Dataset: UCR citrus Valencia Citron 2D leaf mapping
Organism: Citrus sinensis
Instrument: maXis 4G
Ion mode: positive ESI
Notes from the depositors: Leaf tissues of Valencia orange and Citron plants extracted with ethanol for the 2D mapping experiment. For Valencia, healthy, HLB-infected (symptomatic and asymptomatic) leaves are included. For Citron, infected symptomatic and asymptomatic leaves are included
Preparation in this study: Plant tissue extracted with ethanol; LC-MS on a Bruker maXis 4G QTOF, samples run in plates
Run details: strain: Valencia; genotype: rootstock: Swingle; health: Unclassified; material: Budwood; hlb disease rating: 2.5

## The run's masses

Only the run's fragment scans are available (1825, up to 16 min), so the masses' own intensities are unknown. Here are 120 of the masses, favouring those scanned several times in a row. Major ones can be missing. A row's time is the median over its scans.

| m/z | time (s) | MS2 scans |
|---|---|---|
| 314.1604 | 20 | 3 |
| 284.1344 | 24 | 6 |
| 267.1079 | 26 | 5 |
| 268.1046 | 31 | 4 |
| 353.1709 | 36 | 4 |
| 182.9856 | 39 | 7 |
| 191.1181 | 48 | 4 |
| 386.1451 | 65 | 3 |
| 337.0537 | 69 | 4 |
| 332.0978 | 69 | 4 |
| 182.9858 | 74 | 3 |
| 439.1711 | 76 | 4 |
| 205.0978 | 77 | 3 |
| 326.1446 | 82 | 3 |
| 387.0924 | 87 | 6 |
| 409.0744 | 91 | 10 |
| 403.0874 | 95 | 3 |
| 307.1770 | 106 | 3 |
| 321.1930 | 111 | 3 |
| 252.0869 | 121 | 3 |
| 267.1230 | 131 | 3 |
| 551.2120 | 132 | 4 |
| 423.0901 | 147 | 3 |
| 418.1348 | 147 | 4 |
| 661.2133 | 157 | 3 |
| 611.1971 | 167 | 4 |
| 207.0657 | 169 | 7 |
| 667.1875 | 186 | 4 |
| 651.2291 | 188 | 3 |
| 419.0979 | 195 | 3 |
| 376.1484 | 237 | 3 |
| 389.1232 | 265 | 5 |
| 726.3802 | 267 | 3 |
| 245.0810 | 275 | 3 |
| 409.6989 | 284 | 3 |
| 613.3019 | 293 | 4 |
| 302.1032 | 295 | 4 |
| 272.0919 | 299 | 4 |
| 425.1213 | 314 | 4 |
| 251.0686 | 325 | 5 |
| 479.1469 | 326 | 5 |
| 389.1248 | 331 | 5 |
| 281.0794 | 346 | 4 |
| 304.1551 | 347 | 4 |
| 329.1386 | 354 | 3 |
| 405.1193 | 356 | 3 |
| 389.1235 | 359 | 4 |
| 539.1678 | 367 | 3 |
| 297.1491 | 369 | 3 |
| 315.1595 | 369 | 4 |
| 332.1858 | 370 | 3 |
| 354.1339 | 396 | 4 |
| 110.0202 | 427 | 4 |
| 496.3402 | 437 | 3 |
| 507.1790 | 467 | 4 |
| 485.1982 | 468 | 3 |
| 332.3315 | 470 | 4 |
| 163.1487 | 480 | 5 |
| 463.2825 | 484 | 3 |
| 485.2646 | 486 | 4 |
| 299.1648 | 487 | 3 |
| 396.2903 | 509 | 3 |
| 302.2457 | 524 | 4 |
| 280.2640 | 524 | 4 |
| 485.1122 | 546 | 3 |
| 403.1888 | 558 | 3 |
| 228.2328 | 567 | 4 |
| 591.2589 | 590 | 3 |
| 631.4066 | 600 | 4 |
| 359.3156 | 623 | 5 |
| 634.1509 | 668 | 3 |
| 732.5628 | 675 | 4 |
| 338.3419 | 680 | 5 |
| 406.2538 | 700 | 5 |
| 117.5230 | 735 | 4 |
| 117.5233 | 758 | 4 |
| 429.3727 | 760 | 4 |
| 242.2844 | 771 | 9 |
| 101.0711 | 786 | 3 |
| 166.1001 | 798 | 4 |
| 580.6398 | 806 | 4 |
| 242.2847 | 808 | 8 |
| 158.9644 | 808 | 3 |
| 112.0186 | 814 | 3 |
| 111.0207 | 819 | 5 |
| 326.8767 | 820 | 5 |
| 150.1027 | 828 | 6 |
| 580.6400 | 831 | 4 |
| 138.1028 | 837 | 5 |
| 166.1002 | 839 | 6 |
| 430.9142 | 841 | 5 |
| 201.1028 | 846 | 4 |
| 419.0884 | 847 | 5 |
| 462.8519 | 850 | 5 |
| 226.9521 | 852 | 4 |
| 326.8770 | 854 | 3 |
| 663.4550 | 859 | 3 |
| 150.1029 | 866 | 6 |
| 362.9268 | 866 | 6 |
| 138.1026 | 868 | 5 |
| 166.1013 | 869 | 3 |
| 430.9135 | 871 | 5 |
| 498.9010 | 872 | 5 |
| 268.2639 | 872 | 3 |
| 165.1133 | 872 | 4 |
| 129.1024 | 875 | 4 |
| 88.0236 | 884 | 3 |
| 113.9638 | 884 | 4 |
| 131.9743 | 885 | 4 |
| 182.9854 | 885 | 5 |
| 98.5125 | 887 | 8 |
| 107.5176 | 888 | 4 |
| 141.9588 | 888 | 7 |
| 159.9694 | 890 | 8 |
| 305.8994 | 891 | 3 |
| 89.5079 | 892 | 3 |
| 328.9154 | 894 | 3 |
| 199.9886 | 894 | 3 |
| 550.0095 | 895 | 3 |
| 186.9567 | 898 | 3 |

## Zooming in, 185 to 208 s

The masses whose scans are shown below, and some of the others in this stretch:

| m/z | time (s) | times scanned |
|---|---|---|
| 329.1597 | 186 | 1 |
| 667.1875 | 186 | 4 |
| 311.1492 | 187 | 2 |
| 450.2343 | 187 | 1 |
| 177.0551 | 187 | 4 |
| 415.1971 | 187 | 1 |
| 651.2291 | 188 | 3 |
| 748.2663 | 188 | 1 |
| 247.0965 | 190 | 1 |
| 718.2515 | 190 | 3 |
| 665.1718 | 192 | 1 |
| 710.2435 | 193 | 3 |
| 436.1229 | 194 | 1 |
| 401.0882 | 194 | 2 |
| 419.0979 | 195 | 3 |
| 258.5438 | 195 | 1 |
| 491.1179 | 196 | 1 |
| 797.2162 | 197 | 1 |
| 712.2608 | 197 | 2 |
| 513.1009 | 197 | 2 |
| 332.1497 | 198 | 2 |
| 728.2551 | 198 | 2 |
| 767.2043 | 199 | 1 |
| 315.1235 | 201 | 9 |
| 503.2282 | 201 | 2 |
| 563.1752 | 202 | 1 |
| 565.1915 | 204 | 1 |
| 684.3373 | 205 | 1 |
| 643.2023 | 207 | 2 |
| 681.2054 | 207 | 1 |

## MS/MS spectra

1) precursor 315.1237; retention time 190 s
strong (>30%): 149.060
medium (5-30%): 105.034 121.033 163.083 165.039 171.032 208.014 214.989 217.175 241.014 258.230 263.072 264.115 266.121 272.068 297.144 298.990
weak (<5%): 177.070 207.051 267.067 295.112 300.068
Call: Likely formula C18H18O5 ([M+H]+, ion C18H19O5+). This scan alone may not settle the call.
Ranked candidates for C18H18O5 [M+H]+: Diethylene glycol dibenzoate, O=C(OCCOCCOC(=O)c1ccccc1)c1ccccc1, p=0.37; other, p=0.63

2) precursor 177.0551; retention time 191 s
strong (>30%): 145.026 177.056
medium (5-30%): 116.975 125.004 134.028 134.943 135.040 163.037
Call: Likely formula C10H8O3 ([M+H]+, ion C10H9O3+). Much of the strong signal is not assigned to this ion.

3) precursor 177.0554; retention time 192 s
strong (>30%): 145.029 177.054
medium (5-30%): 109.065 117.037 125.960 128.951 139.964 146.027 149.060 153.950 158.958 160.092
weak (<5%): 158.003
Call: Mass differences fit CO to 149.060, CH4O to 145.029. Likely formula C10H8O3 ([M+H]+, ion C10H9O3+).

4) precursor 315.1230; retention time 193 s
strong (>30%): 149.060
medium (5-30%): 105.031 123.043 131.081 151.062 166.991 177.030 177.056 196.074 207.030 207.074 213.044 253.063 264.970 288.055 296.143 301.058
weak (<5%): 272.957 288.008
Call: Tentatively Diethylene glycol dibenzoate, O=C(OCCOCCOC(=O)c1ccccc1)c1ccccc1 (C18H18O5, [M+H]+).
Ranked candidates for C18H18O5 [M+H]+: Diethylene glycol dibenzoate, O=C(OCCOCCOC(=O)c1ccccc1)c1ccccc1, p=0.52; other, p=0.48

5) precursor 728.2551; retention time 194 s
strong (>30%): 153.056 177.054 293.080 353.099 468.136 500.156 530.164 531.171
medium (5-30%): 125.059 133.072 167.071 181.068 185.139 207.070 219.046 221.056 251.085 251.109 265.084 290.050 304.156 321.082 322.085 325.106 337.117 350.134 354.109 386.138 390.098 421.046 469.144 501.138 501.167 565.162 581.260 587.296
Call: Best ion formula, uncertain: C36H42NO15+.

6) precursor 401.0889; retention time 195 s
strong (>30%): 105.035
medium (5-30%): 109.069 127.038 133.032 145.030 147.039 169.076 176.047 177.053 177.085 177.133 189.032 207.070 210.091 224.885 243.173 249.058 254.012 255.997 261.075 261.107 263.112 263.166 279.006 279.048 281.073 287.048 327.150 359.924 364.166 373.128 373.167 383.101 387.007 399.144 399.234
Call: Best ion formula, uncertain: C20H17O9+. Another ion of the same compound would help confirm this. Much of the strong signal is not assigned to this ion.

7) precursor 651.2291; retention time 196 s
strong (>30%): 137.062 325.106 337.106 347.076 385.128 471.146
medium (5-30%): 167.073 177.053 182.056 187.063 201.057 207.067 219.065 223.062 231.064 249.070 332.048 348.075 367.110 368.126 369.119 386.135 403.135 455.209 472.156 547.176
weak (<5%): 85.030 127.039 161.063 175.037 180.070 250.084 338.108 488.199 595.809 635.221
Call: Best ion formula, uncertain: C31H39O15+.

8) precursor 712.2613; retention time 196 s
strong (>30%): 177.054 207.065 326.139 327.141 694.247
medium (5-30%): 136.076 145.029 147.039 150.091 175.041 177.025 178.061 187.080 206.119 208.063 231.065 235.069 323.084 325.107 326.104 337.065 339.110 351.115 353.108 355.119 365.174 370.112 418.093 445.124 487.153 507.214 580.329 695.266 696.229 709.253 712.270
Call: Likely formula C36H41NO14 ([M+H]+, ion C36H42NO14+). Class: Cinnamic acids and derivatives.

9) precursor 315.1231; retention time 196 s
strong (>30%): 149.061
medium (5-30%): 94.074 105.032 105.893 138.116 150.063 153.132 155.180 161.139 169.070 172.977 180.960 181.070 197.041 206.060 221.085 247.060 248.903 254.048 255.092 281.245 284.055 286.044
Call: The ion is C18H19O5+. This scan alone may not settle the call. Much of the strong signal is not assigned to this ion.

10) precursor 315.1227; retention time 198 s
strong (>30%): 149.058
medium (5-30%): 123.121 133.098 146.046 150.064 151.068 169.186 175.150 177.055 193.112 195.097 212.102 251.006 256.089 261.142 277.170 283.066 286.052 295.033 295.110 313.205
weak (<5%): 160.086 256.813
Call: The ion is C18H19O5+. This scan alone may not settle the call. Much of the strong signal is not assigned to this ion.

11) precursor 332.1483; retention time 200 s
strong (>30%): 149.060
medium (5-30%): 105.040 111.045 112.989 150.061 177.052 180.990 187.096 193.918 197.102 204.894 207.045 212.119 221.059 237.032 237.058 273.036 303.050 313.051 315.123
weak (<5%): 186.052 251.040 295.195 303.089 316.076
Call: Best ion formula, uncertain: C18H22NO5+. This scan alone may not settle the call.

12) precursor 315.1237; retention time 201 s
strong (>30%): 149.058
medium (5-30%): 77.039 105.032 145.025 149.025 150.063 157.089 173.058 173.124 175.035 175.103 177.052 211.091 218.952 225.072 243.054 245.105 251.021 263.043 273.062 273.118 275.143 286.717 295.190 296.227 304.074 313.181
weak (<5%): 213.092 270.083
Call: Likely formula C18H18O5 ([M+H]+, ion C18H19O5+). Much of the strong signal is not assigned to this ion.

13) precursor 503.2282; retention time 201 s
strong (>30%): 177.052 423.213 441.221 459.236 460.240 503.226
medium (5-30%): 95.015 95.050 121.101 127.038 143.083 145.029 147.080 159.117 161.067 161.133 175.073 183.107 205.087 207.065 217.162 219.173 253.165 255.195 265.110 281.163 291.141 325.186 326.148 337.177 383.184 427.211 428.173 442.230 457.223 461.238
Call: Mass differences fit CH2O2 to 457.223. Best ion formula, uncertain: C27H35O9+. This scan alone may not settle the call.

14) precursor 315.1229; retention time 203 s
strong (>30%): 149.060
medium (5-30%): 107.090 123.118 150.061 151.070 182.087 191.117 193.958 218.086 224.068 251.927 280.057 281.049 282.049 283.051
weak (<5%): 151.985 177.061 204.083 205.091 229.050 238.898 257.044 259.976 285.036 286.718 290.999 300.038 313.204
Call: Likely formula C18H18O5 ([M+H]+, ion C18H19O5+).

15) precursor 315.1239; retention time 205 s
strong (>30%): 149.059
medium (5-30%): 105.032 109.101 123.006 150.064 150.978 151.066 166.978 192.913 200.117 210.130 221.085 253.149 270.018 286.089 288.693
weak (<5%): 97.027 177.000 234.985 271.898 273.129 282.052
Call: Likely formula C18H18O5 ([M+H]+, ion C18H19O5+). This scan alone may not settle the call.

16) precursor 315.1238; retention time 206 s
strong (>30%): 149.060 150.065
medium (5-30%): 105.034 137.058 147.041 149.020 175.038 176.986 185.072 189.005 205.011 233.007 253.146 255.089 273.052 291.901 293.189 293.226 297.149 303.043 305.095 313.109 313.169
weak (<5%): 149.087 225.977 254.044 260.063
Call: [M+H]+ of C18H18O5; a weak lead is Diethylene glycol dibenzoate, O=C(OCCOCCOC(=O)c1ccccc1)c1ccccc1 or something close to it. This scan alone may not settle the call.
Ranked candidates for C18H18O5 [M+H]+: Diethylene glycol dibenzoate, O=C(OCCOCCOC(=O)c1ccccc1)c1ccccc1, p=0.38; other, p=0.62

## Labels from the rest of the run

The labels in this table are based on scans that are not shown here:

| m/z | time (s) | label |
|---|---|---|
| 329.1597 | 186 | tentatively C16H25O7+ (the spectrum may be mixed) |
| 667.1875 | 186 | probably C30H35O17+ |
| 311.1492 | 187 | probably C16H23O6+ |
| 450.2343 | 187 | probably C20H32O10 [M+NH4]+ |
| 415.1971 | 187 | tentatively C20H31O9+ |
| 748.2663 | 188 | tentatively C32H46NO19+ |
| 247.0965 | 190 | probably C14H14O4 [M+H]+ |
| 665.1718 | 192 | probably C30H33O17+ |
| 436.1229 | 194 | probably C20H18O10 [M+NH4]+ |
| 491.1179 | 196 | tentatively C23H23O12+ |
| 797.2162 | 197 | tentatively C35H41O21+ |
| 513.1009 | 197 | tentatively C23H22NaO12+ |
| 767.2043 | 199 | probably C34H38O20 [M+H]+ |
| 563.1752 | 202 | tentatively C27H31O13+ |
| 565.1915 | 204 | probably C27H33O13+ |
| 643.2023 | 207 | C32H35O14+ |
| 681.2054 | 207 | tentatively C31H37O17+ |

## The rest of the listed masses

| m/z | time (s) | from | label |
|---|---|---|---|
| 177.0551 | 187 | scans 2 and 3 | probably C10H8O3 [M+H]+ (the spectrum may be mixed) |
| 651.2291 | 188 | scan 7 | tentatively C31H39O15+ |
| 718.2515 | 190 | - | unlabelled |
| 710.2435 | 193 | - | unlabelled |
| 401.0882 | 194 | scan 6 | tentatively C20H17O9+ (the spectrum may be mixed) |
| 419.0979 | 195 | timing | probably [M+H]+ of the molecule that gives 436.1229 (C20H18O10) |
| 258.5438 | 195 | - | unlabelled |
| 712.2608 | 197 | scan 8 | probably C36H41NO14 [M+H]+ |
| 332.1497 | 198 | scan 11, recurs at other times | tentatively C18H22NO5+ (perhaps background, or a peak's tail) |
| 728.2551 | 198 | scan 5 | tentatively C36H42NO15+ |
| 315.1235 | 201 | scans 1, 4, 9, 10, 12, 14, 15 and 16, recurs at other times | tentatively Diethylene glycol dibenzoate, C18H18O5 [M+H]+, usually a lab contaminant (perhaps background, or a peak's tail) |
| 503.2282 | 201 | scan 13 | tentatively C27H35O9+ |
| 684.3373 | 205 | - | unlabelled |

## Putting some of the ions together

- At 194 s, 2 masses probably come from one molecule, C20H18O10: 436.1229 [M+NH4]+ and 419.0979 [M+H]+.